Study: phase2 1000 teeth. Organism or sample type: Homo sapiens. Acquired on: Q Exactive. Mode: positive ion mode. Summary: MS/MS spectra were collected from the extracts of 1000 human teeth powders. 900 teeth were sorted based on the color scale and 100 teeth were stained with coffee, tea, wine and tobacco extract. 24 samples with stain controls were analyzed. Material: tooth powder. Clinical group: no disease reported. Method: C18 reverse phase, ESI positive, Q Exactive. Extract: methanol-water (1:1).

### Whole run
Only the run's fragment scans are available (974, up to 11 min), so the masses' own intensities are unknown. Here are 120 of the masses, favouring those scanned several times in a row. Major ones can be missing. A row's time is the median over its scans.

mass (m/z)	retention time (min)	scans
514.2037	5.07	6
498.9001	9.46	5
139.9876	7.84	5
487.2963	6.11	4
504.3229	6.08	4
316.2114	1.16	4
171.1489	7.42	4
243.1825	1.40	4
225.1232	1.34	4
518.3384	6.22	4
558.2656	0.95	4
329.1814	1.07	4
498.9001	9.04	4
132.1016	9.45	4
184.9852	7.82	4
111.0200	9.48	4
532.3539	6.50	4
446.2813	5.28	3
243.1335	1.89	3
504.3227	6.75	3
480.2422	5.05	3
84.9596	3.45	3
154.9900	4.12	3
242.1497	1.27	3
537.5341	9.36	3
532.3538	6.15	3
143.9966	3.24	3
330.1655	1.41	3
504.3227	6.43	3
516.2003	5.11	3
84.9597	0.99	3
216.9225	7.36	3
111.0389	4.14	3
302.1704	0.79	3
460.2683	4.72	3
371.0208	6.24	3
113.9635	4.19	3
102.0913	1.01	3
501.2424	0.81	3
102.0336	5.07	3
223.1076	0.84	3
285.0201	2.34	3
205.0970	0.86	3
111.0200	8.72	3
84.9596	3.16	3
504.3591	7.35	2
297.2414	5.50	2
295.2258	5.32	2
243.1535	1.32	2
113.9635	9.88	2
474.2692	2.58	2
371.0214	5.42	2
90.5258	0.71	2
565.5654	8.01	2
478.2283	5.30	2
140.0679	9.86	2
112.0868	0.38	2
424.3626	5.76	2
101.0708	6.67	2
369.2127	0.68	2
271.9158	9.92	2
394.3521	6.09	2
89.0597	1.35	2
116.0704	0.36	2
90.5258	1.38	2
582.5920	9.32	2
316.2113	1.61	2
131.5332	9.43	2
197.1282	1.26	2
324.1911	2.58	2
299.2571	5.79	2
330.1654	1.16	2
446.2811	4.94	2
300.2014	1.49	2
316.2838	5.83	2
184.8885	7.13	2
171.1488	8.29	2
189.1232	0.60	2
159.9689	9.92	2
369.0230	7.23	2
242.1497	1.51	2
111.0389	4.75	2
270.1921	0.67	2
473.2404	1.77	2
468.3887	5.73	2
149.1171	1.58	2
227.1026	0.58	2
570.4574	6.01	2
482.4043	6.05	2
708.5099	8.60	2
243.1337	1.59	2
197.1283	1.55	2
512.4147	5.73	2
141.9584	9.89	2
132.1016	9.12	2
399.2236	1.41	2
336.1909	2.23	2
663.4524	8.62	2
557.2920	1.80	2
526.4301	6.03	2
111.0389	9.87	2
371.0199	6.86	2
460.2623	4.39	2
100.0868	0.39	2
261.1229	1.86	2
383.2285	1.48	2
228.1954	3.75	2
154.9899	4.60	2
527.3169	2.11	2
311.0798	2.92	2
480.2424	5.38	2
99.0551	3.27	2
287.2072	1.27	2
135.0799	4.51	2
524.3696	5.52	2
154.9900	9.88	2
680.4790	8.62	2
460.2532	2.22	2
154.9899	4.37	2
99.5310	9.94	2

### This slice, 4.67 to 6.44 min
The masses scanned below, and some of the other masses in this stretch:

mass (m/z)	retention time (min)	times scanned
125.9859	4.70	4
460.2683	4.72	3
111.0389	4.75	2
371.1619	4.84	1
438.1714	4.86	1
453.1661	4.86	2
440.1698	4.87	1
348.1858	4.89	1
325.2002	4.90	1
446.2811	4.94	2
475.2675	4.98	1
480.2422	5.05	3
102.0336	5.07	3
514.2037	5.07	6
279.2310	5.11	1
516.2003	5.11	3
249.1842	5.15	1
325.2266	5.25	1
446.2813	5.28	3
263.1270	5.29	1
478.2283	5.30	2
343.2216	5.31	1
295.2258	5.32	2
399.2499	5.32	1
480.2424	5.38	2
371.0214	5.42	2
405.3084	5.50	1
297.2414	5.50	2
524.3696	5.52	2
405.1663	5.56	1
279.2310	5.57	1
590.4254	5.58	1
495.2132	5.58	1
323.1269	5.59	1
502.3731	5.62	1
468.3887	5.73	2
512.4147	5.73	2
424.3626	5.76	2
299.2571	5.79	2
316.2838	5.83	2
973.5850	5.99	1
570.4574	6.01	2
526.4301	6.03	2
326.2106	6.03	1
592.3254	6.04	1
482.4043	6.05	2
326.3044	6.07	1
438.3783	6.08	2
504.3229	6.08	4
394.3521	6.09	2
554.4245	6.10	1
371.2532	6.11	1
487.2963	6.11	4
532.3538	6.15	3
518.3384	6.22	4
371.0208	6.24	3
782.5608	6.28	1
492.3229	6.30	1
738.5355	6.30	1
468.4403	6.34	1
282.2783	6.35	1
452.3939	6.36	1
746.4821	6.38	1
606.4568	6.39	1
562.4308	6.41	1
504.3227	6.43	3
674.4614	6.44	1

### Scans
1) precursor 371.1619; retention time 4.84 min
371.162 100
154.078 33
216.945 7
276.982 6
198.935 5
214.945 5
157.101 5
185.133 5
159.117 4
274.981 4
Likely siloxane background ion. This scan alone may not settle the call.

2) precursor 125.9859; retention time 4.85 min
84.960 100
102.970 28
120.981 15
Likely calcium adduct ion: CaC3H4NO2+.

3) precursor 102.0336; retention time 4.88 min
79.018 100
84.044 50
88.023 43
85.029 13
No confident match or formula.

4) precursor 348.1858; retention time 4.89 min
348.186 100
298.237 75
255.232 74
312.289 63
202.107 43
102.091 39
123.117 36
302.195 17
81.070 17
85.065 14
Fragments with one fitting formula: 123.117 C9H15+, 81.070 C6H9+.

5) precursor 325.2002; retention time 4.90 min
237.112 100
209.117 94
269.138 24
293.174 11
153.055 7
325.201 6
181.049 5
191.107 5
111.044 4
Likely formula C18H28O5 ([M+H]+, ion C18H29O5+).
Annotated peaks:
325.201 C18H29O5+ (precursor)
293.174 C17H25O4+ (CH4O lost)
269.138 C14H21O5+ (C4H8 lost)
237.112 C13H17O4+ (C5H12O lost)
209.117 C12H17O3+ (C6H12O2 lost)
191.107 C12H15O2+ (C6H14O3 lost)
181.049 C9H9O4+ (C9H20O lost)
153.055 C8H9O3+ (C10H20O2 lost)

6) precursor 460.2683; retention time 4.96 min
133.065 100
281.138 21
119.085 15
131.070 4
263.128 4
Best ion formula, uncertain: C26H38NO6+.
Annotated peaks:
281.138 C15H21O5+ (C11H17NO lost)
133.065 C9H9O+
131.070 C6H11O3+
119.085 C9H11+

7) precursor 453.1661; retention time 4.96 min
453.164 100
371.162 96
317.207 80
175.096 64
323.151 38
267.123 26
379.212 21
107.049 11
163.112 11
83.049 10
Likely formula C24H30O6 ([M+K]+, ion C24H30KO6+). This ion alone may not settle the call.
Annotated peaks:
453.164 C24H30KO6+ (precursor)
371.162 C20H28KO4+ (C4H2O2 lost)
267.123 C14H19O5+ (C10H11KO lost)
175.096 C8H15O4+
163.112 C11H15O+
107.049 C7H7O+
83.049 C5H7O+

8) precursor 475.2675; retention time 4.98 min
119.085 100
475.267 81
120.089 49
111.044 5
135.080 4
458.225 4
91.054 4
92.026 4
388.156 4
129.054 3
Best ion formula, uncertain: C25H40NaO7+. This ion alone may not settle the call.
Annotated peaks:
475.267 C25H40NaO7+ (precursor)
135.080 C9H11O+
119.085 C9H11+
111.044 C6H7O2+

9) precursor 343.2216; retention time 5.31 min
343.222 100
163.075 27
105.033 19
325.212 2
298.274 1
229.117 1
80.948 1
Level 4: C17H30N2O5 | [M+H]+.
Annotated peaks:
343.222 C17H31N2O5+ (precursor)
325.212 C17H29N2O4+ (H2O lost)
163.075 C10H11O2+
105.033 C7H5O+

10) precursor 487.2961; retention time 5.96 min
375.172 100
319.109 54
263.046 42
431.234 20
Tentatively CC(C)(C)c1cc2c(c(C(C)(C)C)c1)OP(=O)(O)Oc1c(cc(C(C)(C)C)cc1C(C)(C)C)C2 (C29H43O4P, [M+H]+). Likely class: Organic phosphoric acids and derivatives.
Annotated peaks:
431.234 C25H36O4P+ (C4H8 lost)
375.172 C21H28O4P+ (C8H16 lost)
319.109 C17H20O4P+ (C12H24 lost)
263.046 C13H12O4P+
Ranked candidates for C29H43O4P [M+H]+:
CC(C)(C)c1cc2c(c(C(C)(C)C)c1)OP(=O)(O)Oc1c(cc(C(C)(C)C)cc1C(C)(C)C)C2 0.54
CC(C)(C)c1ccc2c(C(C)(C)C)c1Cc1c(C(C)(C)C)ccc(c1C(C)(C)C)OP(=O)(O)O2 0.04
COP1(=O)Oc2c(cc(C(C)(C)C)cc2C(C)(C)C)-c2cc(C(C)(C)C)cc(C(C)(C)C)c2O1 0.04
CC(C)(C)c1cc2c(c(C(C)(C)C)c1)Cc1c(cc(C(C)(C)C)cc1C(C)(C)C)OP(=O)(O)O2 0.04
not listed 0.34

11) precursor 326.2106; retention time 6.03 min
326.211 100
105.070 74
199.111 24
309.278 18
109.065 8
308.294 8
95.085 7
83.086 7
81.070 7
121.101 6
Best ion formula, uncertain: C21H28NO2+.
Annotated peaks:
326.211 C21H28NO2+ (precursor)
199.111 C14H15O+ (C7H13NO lost)
121.101 C9H13+
109.065 C7H9O+
105.070 C8H9+
95.085 C7H11+
83.086 C6H11+
81.070 C6H9+

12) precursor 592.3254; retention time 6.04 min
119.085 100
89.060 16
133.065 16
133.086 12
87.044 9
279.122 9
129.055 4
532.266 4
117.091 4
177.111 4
Formula candidates: C35H46NO7+ 0.23; C28H51NO10P+ 0.12. Fragments with one fitting formula: 119.085 C9H11+, 89.060 C4H9O2+, 87.044 C4H7O2+.

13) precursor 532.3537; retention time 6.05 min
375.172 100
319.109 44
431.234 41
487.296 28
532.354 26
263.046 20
Best ion formula, uncertain: C24H54NO9S+. This scan alone may not settle the call.

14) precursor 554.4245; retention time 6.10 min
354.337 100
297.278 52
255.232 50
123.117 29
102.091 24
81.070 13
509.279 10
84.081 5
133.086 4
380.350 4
Composition C28H60NO9+; not identified further.
Annotated peaks:
297.278 C19H37O2+
255.232 C16H31O2+
133.086 C6H13O3+
123.117 C9H15+
81.070 C6H9+

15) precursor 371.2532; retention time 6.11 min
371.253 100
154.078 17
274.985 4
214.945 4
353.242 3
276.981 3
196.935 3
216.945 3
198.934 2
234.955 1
Formula candidates: C19H35N2O5+ 0.51. Top candidate: [M+H]+ of C19H34N2O5. Losses from the precursor: H2O to 353.242.

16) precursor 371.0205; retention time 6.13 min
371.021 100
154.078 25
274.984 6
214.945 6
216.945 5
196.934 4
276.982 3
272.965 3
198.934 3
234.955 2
Likely inorganic or metal-containing ion.

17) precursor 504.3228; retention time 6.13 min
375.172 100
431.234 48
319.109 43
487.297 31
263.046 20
Appears at about the same time as scan 10, and the two masses fit one molecule, C29H43O4P, as [M+H]+ there and [M+NH4]+ here. Tentatively CC(C)(C)c1cc2c(c(C(C)(C)C)c1)OP(=O)(O)Oc1c(cc(C(C)(C)C)cc1C(C)(C)C)C2 (C29H43O4P, [M+NH4]+).
Annotated peaks:
487.297 C29H44O4P+ (NH3 lost)
431.234 C25H36O4P+ (C4H11N lost)
375.172 C21H28O4P+ (C8H19N lost)
319.109 C17H20O4P+ (C12H27N lost)
263.046 C13H12O4P+
Ranked candidates for C29H43O4P [M+NH4]+:
CC(C)(C)c1cc2c(c(C(C)(C)C)c1)OP(=O)(O)Oc1c(cc(C(C)(C)C)cc1C(C)(C)C)C2 0.63
not listed 0.37

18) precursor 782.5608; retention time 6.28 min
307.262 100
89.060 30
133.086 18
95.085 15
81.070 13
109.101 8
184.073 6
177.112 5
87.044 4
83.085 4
Likely formula C40H76O13 ([M+NH4]+, ion C40H80NO13+).
Annotated peaks:
307.262 C20H35O2+
177.112 C8H17O4+
133.086 C6H13O3+
109.101 C8H13+
95.085 C7H11+
89.060 C4H9O2+
81.070 C6H9+
Ranked candidates for C40H76O13 [M+NH4]+:
CCCCCC=CCC=CCCCCCCCC(=O)OCCOCCOCCOCCOCCOCCOCCOCCOCCOCCOCCO (in silico) 0.20
not listed 0.80

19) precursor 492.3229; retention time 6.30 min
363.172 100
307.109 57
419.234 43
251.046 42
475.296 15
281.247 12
Tentatively bis(2,4-ditert-butylphenyl) hydrogen phosphate, CC(C)(C)c1ccc(OP(=O)(O)Oc2ccc(C(C)(C)C)cc2C(C)(C)C)c(C(C)(C)C)c1 (C28H43O4P, [M+NH4]+). Likely class: Organic phosphoric acids and derivatives.
Annotated peaks:
475.296 C28H44O4P+ (NH3 lost)
419.234 C24H36O4P+ (C4H11N lost)
363.172 C20H28O4P+ (C8H19N lost)
307.109 C16H20O4P+ (C12H27N lost)
251.046 C12H12O4P+
Ranked candidates for C28H43O4P [M+NH4]+:
bis(2,4-ditert-butylphenyl) hydrogen phosphate, CC(C)(C)c1ccc(OP(=O)(O)Oc2ccc(C(C)(C)C)cc2C(C)(C)C)c(C(C)(C)C)c1 0.63
bis(2,6-ditert-butylphenyl) hydrogen phosphate, CC(C)(C)c1cccc(C(C)(C)C)c1OP(=O)(O)Oc1c(C(C)(C)C)cccc1C(C)(C)C 0.04
bis(3,5-ditert-butylphenyl) hydrogen phosphate, CC(C)(C)c1cc(OP(=O)(O)Oc2cc(C(C)(C)C)cc(C(C)(C)C)c2)cc(C(C)(C)C)c1 0.03
not listed 0.30

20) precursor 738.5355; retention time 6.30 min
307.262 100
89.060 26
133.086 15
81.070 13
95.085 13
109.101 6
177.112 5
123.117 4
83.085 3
[M+NH4]+ of C38H72O12; a weak lead is CCCCCC=CCC=CCCCCCCCC(=O)OCCOCCOCCOCCOCCOCCOCCOCCOCCOCCO or something close to it.
Annotated peaks:
307.262 C20H35O2+
177.112 C8H17O4+
133.086 C6H13O3+
123.117 C9H15+
109.101 C8H13+
95.085 C7H11+
89.060 C4H9O2+
81.070 C6H9+

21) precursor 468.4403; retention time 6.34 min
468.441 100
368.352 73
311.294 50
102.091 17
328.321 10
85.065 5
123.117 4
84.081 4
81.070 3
[M+H]+ of C29H57NO3; probably CCCCCCCCCCCCCCCCCC(=O)OCCN1C(C)(C)CC(O)CC1(C)C or a near isomer. Likely class: Fatty Acyls.
Annotated peaks:
468.441 C29H58NO3+ (precursor)
368.352 C23H46NO2+ (C6H12O lost)
328.321 C20H42NO2+ (C9H16O lost)
311.294 C20H39O2+ (C9H19NO lost)
123.117 C9H15+
102.091 C5H12NO+
85.065 C5H9O+
84.081 C5H10N+

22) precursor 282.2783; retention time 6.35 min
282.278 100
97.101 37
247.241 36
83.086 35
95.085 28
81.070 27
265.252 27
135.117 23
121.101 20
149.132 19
Tentatively the lipid FA 18:1 amide (C18H35NO, [M+H]+).
Annotated peaks:
282.278 C18H36NO+ (precursor)
265.252 C18H33O+ (NH3 lost)
247.241 C18H31+ (H2O + NH3 lost)
149.132 C11H17+
135.117 C10H15+
121.101 C9H13+
97.101 C7H13+ (C11H23NO lost)
95.085 C7H11+ (C11H25NO lost)
83.086 C6H11+ (C12H25NO lost)
81.070 C6H9+

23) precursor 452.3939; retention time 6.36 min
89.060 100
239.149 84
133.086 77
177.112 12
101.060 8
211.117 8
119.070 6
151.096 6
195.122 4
[M+NH4]+ of C24H50O6; probably CCCCCCCCCCCCCCOCCOCCOCCOCCOCCO or a near isomer. Likely class: Organooxygen compounds.
Annotated peaks:
239.149 C10H23O6+
211.117 C8H19O6+
195.122 C8H19O5+
151.096 C6H15O4+
119.070 C5H11O3+
101.060 C5H9O2+

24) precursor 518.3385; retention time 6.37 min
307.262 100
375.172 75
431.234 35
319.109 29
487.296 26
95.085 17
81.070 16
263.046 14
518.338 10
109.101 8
Formula candidates: C30H49NO4P+ 0.27. Losses from the precursor: CH5N to 487.296. Fragments with one fitting formula: 109.101 C8H13+, 95.085 C7H11+, 81.070 C6H9+.

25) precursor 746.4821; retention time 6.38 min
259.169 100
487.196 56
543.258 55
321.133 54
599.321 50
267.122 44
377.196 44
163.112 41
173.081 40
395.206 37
Likely formula C42H64O10 ([M+NH4]+, ion C42H68NO10+). Likely class: Benzene and substituted derivatives.
Annotated peaks:
395.206 C21H31O7+
377.196 C21H29O6+
321.133 C17H21O6+
267.122 C14H19O5+
259.169 C17H23O2+
173.081 C8H13O4+
163.112 C11H15O+
Ranked candidates for C42H64O10 [M+NH4]+:
CC(C)(C)c1cc(CCC(=O)OCC(CO)(COC(=O)CCO)COC(=O)CCc2cc(C(C)(C)C)c(O)c(C(C)(C)C)c2)cc(C(C)(C)C)c1O (in silico) 0.06
CC(C)(C)c1cc(CCC(=O)OCC(CO)(COCCC(=O)O)COC(=O)CCc2cc(C(C)(C)C)c(O)c(C(C)(C)C)c2)cc(C(C)(C)C)c1O (in silico) 0.06
not listed 0.88

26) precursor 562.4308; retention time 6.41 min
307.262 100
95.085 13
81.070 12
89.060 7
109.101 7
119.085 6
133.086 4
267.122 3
[M+NH4]+ of C30H56O8; a weak lead is CCCCCC=CCC=CCCCCCCCC(=O)OCCOCCOCCOCCOCCOCCO or something close to it. Likely class: Fatty Acyls.
Annotated peaks:
307.262 C20H35O2+
119.085 C9H11+
109.101 C8H13+
95.085 C7H11+
81.070 C6H9+

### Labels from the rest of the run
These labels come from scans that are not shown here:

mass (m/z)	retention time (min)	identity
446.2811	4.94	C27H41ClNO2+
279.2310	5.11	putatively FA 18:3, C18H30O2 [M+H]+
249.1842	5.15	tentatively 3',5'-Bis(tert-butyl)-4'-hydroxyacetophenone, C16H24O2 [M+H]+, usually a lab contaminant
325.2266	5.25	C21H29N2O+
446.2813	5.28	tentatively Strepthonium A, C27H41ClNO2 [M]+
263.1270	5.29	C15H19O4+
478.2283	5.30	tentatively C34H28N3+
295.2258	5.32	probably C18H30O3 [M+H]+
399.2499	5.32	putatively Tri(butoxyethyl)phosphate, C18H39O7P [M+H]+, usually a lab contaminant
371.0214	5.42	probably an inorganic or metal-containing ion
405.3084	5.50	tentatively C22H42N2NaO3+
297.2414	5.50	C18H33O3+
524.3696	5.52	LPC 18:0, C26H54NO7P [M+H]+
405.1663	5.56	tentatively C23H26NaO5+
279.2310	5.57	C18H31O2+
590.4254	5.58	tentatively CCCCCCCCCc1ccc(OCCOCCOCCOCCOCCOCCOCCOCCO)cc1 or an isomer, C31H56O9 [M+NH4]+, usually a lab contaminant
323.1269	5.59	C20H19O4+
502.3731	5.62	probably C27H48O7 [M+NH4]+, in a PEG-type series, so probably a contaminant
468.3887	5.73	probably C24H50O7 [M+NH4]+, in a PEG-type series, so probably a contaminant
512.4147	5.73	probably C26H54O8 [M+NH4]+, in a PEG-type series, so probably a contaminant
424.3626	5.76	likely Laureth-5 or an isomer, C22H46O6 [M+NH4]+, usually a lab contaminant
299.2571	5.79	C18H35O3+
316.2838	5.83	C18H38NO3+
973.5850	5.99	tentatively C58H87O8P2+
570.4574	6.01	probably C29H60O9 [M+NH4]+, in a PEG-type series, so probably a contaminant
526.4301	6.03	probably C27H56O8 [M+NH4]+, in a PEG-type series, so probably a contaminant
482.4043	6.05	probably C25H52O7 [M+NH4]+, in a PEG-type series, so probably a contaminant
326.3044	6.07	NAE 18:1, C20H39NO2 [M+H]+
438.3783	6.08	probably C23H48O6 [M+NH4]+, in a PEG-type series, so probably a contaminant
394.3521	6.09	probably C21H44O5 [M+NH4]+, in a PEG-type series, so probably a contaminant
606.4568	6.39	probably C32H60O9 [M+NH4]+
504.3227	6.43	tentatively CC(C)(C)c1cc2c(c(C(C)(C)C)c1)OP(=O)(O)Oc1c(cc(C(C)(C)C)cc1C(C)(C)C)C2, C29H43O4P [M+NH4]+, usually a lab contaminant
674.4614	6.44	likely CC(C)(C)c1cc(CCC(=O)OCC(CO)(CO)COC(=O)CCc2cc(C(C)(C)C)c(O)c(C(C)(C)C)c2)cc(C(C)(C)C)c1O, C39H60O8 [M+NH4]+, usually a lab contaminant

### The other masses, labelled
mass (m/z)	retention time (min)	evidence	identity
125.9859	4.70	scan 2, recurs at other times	probably a calcium adduct ion (perhaps background, or a peak's tail)
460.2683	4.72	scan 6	tentatively C26H38NO6+
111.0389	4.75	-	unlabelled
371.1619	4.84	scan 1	probably a siloxane background ion
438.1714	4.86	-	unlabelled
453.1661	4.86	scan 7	probably C24H30O6 [M+K]+
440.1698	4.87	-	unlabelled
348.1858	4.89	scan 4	unlabelled
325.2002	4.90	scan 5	probably C18H28O5 [M+H]+
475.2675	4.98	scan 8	tentatively C25H40NaO7+
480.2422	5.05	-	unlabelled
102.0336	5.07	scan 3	unlabelled
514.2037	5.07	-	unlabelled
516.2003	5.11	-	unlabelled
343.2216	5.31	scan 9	probably C17H30N2O5 [M+H]+
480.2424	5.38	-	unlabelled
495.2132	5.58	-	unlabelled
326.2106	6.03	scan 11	tentatively C21H28NO2+
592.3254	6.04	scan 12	unlabelled
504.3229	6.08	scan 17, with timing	probably [M+NH4]+ of the molecule that gives 487.2963 (C29H43O4P), usually a lab contaminant
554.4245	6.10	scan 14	C28H60NO9+
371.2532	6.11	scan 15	unlabelled
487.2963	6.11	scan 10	tentatively CC(C)(C)c1cc2c(c(C(C)(C)C)c1)OP(=O)(O)Oc1c(cc(C(C)(C)C)cc1C(C)(C)C)C2, C29H43O4P [M+H]+, usually a lab contaminant
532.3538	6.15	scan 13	tentatively C24H54NO9S+
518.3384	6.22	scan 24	unlabelled
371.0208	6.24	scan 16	probably an inorganic or metal-containing ion
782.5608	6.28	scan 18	probably C40H76O13 [M+NH4]+
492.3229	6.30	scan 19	tentatively bis(2,4-ditert-butylphenyl) hydrogen phosphate, C28H43O4P [M+NH4]+, usually a lab contaminant
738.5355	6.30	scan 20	tentatively CCCCCC=CCC=CCCCCCCCC(=O)OCCOCCOCCOCCOCCOCCOCCOCCOCCOCCO or an isomer, C38H72O12 [M+NH4]+, usually a lab contaminant
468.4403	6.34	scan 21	likely CCCCCCCCCCCCCCCCCC(=O)OCCN1C(C)(C)CC(O)CC1(C)C or an isomer, C29H57NO3 [M+H]+, usually a lab contaminant
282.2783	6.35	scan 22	tentatively FA 18:1 amide, C18H35NO [M+H]+, usually a lab contaminant
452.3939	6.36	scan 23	likely CCCCCCCCCCCCCCOCCOCCOCCOCCOCCO or an isomer, C24H50O6 [M+NH4]+, usually a lab contaminant
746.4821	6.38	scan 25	probably C42H64O10 [M+NH4]+
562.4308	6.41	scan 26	tentatively CCCCCC=CCC=CCCCCCCCC(=O)OCCOCCOCCOCCOCCOCCO or an isomer, C30H56O8 [M+NH4]+, usually a lab contaminant

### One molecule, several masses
- At 6.11 min, 2 masses probably come from one molecule, tentatively CC(C)(C)c1cc2c(c(C(C)(C)C)c1)OP(=O)(O)Oc1c(cc(C(C)(C)C)cc1C(C)(C)C)C2 (C29H43O4P), usually a lab contaminant: 487.2963 [M+H]+ and 504.3229 [M+NH4]+.